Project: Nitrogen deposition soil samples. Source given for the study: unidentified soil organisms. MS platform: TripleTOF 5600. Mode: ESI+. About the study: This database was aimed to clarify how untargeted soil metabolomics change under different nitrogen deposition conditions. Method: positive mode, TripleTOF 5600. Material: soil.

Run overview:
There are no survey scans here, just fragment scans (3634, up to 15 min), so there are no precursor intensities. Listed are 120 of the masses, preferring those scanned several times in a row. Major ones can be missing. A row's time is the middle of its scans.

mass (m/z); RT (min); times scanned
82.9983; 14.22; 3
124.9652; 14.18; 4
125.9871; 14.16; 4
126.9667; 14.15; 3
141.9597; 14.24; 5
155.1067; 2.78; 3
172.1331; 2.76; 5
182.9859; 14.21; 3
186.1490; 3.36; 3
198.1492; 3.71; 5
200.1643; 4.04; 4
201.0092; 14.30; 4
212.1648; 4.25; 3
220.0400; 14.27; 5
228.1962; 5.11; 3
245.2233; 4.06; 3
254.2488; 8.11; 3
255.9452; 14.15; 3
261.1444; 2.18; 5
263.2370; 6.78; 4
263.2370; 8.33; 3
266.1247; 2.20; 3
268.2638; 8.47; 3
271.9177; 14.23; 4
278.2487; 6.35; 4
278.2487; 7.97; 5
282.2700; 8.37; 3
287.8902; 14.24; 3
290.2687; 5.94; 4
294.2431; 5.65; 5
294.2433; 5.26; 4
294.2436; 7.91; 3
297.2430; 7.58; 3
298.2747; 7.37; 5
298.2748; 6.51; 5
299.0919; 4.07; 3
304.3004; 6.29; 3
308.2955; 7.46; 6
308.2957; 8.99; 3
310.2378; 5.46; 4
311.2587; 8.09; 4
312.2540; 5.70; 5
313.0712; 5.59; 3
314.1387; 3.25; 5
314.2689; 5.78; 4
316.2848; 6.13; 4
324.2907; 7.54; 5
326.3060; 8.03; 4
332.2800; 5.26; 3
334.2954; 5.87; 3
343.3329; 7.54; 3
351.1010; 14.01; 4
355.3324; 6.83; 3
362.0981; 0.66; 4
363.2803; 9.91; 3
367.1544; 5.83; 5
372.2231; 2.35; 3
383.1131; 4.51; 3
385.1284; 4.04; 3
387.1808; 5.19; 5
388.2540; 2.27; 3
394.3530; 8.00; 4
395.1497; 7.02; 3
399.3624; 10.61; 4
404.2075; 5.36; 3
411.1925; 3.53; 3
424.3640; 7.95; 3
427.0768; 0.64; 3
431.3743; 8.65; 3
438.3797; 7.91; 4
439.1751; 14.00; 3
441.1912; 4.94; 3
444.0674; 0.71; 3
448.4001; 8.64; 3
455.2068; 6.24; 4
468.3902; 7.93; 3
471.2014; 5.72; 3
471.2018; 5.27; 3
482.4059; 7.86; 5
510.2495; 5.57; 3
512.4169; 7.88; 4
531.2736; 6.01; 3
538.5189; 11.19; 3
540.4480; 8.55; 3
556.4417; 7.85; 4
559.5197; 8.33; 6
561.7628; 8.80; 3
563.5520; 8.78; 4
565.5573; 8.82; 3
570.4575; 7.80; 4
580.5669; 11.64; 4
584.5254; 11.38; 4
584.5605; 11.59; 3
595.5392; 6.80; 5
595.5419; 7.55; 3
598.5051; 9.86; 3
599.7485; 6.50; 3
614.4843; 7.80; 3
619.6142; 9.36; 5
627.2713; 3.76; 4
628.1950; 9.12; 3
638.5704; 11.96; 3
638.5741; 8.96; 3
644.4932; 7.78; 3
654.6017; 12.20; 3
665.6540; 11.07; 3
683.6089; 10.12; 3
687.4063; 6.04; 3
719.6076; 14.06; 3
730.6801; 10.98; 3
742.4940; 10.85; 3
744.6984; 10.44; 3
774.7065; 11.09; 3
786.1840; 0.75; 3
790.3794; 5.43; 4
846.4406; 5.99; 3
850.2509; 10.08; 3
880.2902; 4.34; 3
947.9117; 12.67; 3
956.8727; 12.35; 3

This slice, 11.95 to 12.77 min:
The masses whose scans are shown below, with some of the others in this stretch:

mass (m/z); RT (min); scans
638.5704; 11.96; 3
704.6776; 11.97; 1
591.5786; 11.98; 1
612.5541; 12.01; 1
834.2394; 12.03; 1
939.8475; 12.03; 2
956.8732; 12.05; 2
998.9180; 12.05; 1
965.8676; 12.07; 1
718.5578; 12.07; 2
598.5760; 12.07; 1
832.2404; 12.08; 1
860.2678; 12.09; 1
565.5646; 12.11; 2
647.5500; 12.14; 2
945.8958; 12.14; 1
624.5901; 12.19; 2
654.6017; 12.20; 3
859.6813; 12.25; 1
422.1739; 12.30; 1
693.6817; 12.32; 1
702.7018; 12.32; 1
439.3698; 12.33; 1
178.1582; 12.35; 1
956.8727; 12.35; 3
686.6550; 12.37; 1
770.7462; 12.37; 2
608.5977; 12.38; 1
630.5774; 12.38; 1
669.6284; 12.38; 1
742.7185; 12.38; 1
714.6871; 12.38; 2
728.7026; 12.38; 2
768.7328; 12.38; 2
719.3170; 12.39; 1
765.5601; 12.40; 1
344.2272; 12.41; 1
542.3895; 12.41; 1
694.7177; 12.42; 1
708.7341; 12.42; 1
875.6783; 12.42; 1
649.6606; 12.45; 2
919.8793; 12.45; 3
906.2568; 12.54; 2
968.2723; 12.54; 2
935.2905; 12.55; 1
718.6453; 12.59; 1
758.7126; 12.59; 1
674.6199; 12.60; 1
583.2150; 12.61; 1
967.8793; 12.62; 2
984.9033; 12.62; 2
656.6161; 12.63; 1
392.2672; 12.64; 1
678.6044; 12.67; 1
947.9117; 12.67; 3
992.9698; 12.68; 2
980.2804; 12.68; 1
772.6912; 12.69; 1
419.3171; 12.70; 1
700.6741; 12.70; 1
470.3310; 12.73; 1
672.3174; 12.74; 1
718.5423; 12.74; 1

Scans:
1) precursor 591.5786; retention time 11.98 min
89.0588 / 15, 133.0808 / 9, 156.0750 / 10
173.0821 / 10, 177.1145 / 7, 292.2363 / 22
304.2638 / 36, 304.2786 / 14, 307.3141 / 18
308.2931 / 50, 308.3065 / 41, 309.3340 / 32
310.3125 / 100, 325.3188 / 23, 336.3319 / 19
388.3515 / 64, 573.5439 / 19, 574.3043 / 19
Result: Best ion formula, uncertain: C38H75N2O2+. This scan alone may not settle the call. (p = 0.62).
Possible structures for C38H74N2O2 [M+H]+ (probability): N-[2-[[(Z)-octadec-9-enoyl]amino]ethyl]octadecanamide, CCCCCCCCC=CCCCCCCCC(=O)NCCNC(=O)CCCCCCCCCCCCCCCCC (34%); none of these (66%)
Assigned peaks: 325.3188: C20H41N2O+; 310.3125: C20H40NO+; 308.2931: C20H38NO+; 307.3141: C20H39N2+; 304.2638: C20H34NO+

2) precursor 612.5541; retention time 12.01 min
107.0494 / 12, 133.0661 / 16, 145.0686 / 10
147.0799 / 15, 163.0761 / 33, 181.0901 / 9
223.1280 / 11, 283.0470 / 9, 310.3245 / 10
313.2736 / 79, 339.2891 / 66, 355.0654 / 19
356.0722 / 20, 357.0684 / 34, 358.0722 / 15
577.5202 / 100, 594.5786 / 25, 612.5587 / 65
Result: Fragments are those of a diacylglycerol. Mass fits DG 16:0_18:1, C37H70O5, as [M+NH4]+.
Assigned peaks: 612.5587: C37H74NO5+ precursor; 577.5202: C37H69O4+ (H2O + NH3 lost); 339.2891: C21H39O3+; 313.2736: C19H37O3+; 163.0761: C10H11O2+; 147.0799: C10H11O+; 133.0661: C9H9O+; 107.0494: C7H7O+

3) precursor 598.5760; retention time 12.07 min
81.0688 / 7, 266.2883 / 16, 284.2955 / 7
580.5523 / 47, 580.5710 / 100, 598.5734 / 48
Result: C37H76NO4+; most likely C37H75NO4 as [M+H]+. No structure assigned. (p = 0.95).
Assigned peaks: 598.5734: C37H76NO4+ precursor; 580.5710: C37H74NO3+ (H2O lost); 284.2955: C18H38NO+; 81.0688: C6H9+

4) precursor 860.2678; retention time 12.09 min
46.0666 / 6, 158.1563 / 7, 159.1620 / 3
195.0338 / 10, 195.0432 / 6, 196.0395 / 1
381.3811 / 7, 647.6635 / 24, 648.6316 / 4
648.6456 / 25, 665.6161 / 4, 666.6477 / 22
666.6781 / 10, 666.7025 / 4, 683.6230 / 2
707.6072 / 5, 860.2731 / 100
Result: Low-mass fragments fit 159.1620 C7H19N4+, 46.0666 C2H8N+.

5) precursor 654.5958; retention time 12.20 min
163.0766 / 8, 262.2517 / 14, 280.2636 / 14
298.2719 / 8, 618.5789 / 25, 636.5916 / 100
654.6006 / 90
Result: C40H80NO5+; most likely C40H79NO5 as [M+H]+. No structure assigned. (p = 0.97).
Assigned peaks: 654.6006: C40H80NO5+ precursor; 636.5916: C40H78NO4+ (H2O lost); 618.5789: C40H76NO3+ (2 H2O lost); 298.2719: C18H36NO2+; 280.2636: C18H34NO+; 262.2517: C18H32N+; 163.0766: C10H11O2+

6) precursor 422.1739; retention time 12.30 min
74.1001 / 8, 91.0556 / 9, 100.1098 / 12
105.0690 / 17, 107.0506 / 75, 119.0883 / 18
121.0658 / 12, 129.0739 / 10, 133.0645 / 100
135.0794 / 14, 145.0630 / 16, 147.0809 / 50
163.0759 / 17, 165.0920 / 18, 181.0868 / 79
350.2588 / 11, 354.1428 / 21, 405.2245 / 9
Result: Formula candidates: C20H28N3O5S+, score 0.11.

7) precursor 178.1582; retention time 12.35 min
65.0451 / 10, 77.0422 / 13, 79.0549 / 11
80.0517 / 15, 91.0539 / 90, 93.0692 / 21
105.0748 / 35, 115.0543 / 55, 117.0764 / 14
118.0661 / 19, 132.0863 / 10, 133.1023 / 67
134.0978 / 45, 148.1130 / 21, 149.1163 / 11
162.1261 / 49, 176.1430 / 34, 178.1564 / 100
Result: Low-mass fragments fit 148.1130 C10H14N+, 133.1023 C10H13+, 79.0549 C6H7+.

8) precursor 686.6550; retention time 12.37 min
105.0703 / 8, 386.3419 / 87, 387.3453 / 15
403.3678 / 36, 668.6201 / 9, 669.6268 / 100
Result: C44H84N3O2+; most likely C44H80N2O2 as [M+NH4]+. No structure assigned. (p = 0.80).
Possible structures for C44H80N2O2 [M+NH4]+ (probability): CCCCCCCCCCCCCCCCCC(=O)NCc1cccc(CNC(=O)CCCCCCCCCCCCCCCCC)c1 (48%); CCCCCCCCCCCCCCCCCC(=O)NCc1ccc(CNC(=O)CCCCCCCCCCCCCCCCC)cc1 (3%); none of these (49%)
Assigned peaks: 669.6268: C44H81N2O2+ (NH3 lost); 403.3678: C26H47N2O+; 386.3419: C26H44NO+; 105.0703: C8H9+

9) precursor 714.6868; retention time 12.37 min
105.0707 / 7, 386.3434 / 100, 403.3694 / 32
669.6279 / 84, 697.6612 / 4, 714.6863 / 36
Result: Neutral losses: C2H7N to 669.6279. Formula candidates: C46H88N3O2+, score 0.55. If C46H88N3O2+: fragment formulas: 697.6612 C46H85N2O2+, 669.6279 C44H81N2O2+, 403.3694 C26H47N2O+, 386.3434 C26H44NO+, 105.0707 C8H9+.

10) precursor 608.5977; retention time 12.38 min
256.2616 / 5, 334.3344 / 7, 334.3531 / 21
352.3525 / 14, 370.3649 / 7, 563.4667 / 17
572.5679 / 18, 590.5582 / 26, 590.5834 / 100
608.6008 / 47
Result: C39H78NO3+; most likely C39H77NO3 as [M+H]+. No structure assigned. (p = 0.94).
Assigned peaks: 608.6008: C39H78NO3+ precursor; 590.5834: C39H76NO2+ (H2O lost); 256.2616: C16H34NO+

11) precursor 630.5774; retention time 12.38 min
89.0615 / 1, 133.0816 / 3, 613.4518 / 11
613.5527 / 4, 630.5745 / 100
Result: Elutes with scan 10, and the two masses fit one molecule, C39H77NO3, as [M+H]+ there and [M+Na]+ here. That would make the ion C39H77NNaO3+.

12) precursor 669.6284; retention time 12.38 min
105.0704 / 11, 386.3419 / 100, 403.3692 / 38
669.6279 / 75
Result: Comes out with scan 8, and together they fit one molecule, C44H80N2O2, as [M+NH4]+ there and [M+H]+ here. [M+H]+ of C44H80N2O2; a weak lead is CCCCCCCCCCCCCCCCCC(=O)NCc1cccc(CNC(=O)CCCCCCCCCCCCCCCCC)c1 or something close to it. (p = 0.60).
Assigned peaks: 669.6279: C44H81N2O2+ precursor; 403.3692: C26H47N2O+; 386.3419: C26H44NO+; 105.0704: C8H9+

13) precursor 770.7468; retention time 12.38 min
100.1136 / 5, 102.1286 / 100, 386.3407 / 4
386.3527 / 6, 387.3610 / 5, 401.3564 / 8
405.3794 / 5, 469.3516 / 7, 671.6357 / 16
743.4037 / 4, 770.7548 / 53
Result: Low-mass fragments fit 102.1286 C6H16N+, 100.1136 C6H14N+.

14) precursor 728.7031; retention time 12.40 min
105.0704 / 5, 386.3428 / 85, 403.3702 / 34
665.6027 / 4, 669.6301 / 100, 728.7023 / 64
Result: Neutral losses: C3H9N to 669.6301. Low-mass fragments fit 105.0704 C8H9+.

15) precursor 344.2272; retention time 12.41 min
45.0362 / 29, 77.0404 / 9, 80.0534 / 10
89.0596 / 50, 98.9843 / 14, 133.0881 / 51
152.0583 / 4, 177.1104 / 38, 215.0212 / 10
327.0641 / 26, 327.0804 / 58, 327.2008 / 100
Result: Best ion formula, uncertain: C14H34NO8+. (p = 0.60).
Assigned peaks: 327.2008: C14H31O8+ (NH3 lost); 89.0596: C4H9O2+

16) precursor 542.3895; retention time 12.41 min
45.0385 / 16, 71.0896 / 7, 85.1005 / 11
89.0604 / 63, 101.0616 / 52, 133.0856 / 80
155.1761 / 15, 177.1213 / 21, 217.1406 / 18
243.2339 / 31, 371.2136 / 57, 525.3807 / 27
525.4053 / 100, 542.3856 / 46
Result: Best ion formula, uncertain: C26H56NO10+. This spectrum alone may not be enough to confirm it.

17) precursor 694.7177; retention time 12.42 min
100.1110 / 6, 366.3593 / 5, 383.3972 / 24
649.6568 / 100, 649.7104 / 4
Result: Neutral losses: C2H7N to 649.6568. Low-mass fragments fit 100.1110 C6H14N+. Formula candidates: C49H92N+, score 0.11.

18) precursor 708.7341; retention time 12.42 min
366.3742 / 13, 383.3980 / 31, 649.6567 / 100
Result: Neutral losses: C3H9N to 649.6567. Formula candidates: C45H94N3O2+, score 0.10.

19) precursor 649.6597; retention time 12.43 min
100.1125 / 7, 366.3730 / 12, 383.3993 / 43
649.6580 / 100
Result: C42H85N2O2+; most likely C42H84N2O2 as [M+H]+. No structure assigned. (p = 0.99).
Possible structures for C42H84N2O2 [M+H]+ (probability): N-[6-(octadecanoylamino)hexyl]octadecanamide, CCCCCCCCCCCCCCCCCC(=O)NCCCCCCNC(=O)CCCCCCCCCCCCCCCCC (57%); none of these (43%)
Assigned peaks: 649.6580: C42H85N2O2+ precursor; 383.3993: C24H51N2O+; 366.3730: C24H48NO+; 100.1125: C6H14N+

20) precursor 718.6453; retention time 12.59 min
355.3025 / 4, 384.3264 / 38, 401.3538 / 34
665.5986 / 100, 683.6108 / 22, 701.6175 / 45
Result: C44H84N3O4+; most likely C44H80N2O4 as [M+NH4]+. No structure assigned. (p = 0.72).
Assigned peaks: 701.6175: C44H81N2O4+ (NH3 lost); 683.6108: C44H79N2O3+ (H2O + NH3 lost); 665.5986: C44H77N2O2+ (2 H2O + NH3 lost); 401.3538: C26H45N2O+; 355.3025: C25H39O+

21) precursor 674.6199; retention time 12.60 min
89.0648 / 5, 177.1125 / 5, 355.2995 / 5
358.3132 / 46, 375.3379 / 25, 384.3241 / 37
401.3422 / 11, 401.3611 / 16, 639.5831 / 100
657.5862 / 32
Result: Neutral losses: H2O + NH3 to 639.5831. Formula candidates: C42H80N3O3+, score 0.42.

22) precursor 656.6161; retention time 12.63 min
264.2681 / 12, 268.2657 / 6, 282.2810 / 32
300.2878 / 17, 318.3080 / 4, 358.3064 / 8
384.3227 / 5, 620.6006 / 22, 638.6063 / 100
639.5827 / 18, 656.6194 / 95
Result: Tentatively the lipid Cer 40:0;O4 (C40H81NO5, [M+H]+). (p = 0.52).
Assigned peaks: 656.6194: C40H82NO5+ precursor; 638.6063: C40H80NO4+ (H2O lost); 620.6006: C40H78NO3+ (2 H2O lost); 300.2878: C18H38NO2+; 282.2810: C18H36NO+; 268.2657: C17H34NO+; 264.2681: C18H34N+

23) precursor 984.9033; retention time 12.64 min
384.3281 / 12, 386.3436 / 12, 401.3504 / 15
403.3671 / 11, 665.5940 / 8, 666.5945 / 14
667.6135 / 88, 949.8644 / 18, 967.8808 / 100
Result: Neutral losses: NH3 to 967.8808, H2O + NH3 to 949.8644.

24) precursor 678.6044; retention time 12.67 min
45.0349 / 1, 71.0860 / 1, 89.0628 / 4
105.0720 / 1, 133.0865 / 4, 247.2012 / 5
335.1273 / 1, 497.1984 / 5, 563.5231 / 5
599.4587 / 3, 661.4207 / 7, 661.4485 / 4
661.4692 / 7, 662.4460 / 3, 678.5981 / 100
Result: The ion is C40H81NNaO5+. Another ion of the same compound would help confirm this.

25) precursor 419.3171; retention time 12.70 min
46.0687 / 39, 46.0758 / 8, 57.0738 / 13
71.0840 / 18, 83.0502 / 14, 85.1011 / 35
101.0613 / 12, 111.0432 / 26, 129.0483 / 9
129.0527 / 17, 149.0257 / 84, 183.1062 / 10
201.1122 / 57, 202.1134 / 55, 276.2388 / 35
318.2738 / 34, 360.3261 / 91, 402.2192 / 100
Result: Low-mass fragments fit 101.0613 C5H9O2+, 85.1011 C6H13+.

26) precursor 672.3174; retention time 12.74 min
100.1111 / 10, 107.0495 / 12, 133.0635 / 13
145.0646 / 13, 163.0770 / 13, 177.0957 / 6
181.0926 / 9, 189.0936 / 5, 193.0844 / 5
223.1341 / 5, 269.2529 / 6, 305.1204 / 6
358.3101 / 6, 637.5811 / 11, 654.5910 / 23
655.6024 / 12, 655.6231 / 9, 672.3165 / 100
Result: Low-mass fragments fit 100.1111 C6H14N+.

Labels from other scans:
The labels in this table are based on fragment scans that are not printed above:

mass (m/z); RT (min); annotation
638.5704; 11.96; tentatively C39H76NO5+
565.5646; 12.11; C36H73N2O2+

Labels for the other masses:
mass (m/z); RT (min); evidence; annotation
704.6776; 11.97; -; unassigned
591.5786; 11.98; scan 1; tentatively C38H75N2O2+
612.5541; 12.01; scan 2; DG 16:0_18:1, C37H70O5 [M+NH4]+
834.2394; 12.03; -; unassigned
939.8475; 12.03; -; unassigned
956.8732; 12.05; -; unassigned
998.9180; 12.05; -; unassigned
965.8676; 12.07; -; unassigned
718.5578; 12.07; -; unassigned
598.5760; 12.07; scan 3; probably C37H75NO4 [M+H]+
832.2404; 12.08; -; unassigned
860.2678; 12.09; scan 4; unassigned
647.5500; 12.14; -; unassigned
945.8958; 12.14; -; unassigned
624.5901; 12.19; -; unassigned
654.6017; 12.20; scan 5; probably C40H79NO5 [M+H]+
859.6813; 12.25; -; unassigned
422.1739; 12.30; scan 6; unassigned
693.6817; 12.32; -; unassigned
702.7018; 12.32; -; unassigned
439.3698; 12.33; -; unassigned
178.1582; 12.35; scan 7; unassigned
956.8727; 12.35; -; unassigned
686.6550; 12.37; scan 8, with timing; probably [M+NH4]+ of the molecule that gives 669.6284 (C44H80N2O2), usually a lab contaminant
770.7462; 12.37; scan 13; unassigned
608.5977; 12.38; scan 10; probably C39H77NO3 [M+H]+
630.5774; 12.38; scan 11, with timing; probably [M+Na]+ of the molecule that gives 608.5977 (C39H77NO3)
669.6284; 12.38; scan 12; tentatively CCCCCCCCCCCCCCCCCC(=O)NCc1cccc(CNC(=O)CCCCCCCCCCCCCCCCC)c1 or an isomer, C44H80N2O2 [M+H]+, usually a lab contaminant
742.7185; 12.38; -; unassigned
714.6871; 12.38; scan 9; unassigned
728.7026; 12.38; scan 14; unassigned
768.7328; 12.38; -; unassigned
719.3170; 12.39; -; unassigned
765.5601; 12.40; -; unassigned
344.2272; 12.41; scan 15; tentatively C14H34NO8+
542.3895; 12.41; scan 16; tentatively C26H56NO10+
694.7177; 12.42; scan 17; unassigned
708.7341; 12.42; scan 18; unassigned
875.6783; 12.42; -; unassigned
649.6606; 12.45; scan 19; probably C42H84N2O2 [M+H]+
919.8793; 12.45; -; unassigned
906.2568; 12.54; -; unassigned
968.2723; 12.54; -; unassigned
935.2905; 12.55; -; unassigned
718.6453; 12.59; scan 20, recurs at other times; probably C44H80N2O4 [M+NH4]+ (perhaps background, or a peak's tail)
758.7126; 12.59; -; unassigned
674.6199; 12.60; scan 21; unassigned
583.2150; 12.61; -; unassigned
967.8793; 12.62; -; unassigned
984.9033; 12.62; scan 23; unassigned
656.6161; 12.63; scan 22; tentatively Cer 40:0;O4, C40H81NO5 [M+H]+
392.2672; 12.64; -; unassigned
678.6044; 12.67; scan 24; probably C40H81NNaO5+
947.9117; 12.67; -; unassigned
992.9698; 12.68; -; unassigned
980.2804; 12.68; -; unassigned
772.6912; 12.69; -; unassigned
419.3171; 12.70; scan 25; unassigned
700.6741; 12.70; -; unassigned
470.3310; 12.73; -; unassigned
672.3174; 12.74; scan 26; unassigned
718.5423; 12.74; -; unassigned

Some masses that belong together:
- At 12.38 min, 2 masses probably come from one molecule, C39H77NO3: 608.5977 [M+H]+ and 630.5774 [M+Na]+.
- At 12.38 min, 2 masses probably come from one molecule, tentatively CCCCCCCCCCCCCCCCCC(=O)NCc1cccc(CNC(=O)CCCCCCCCCCCCCCCCC)c1 or an isomer (C44H80N2O2), usually a lab contaminant: 669.6284 [M+H]+ and 686.6550 [M+NH4]+.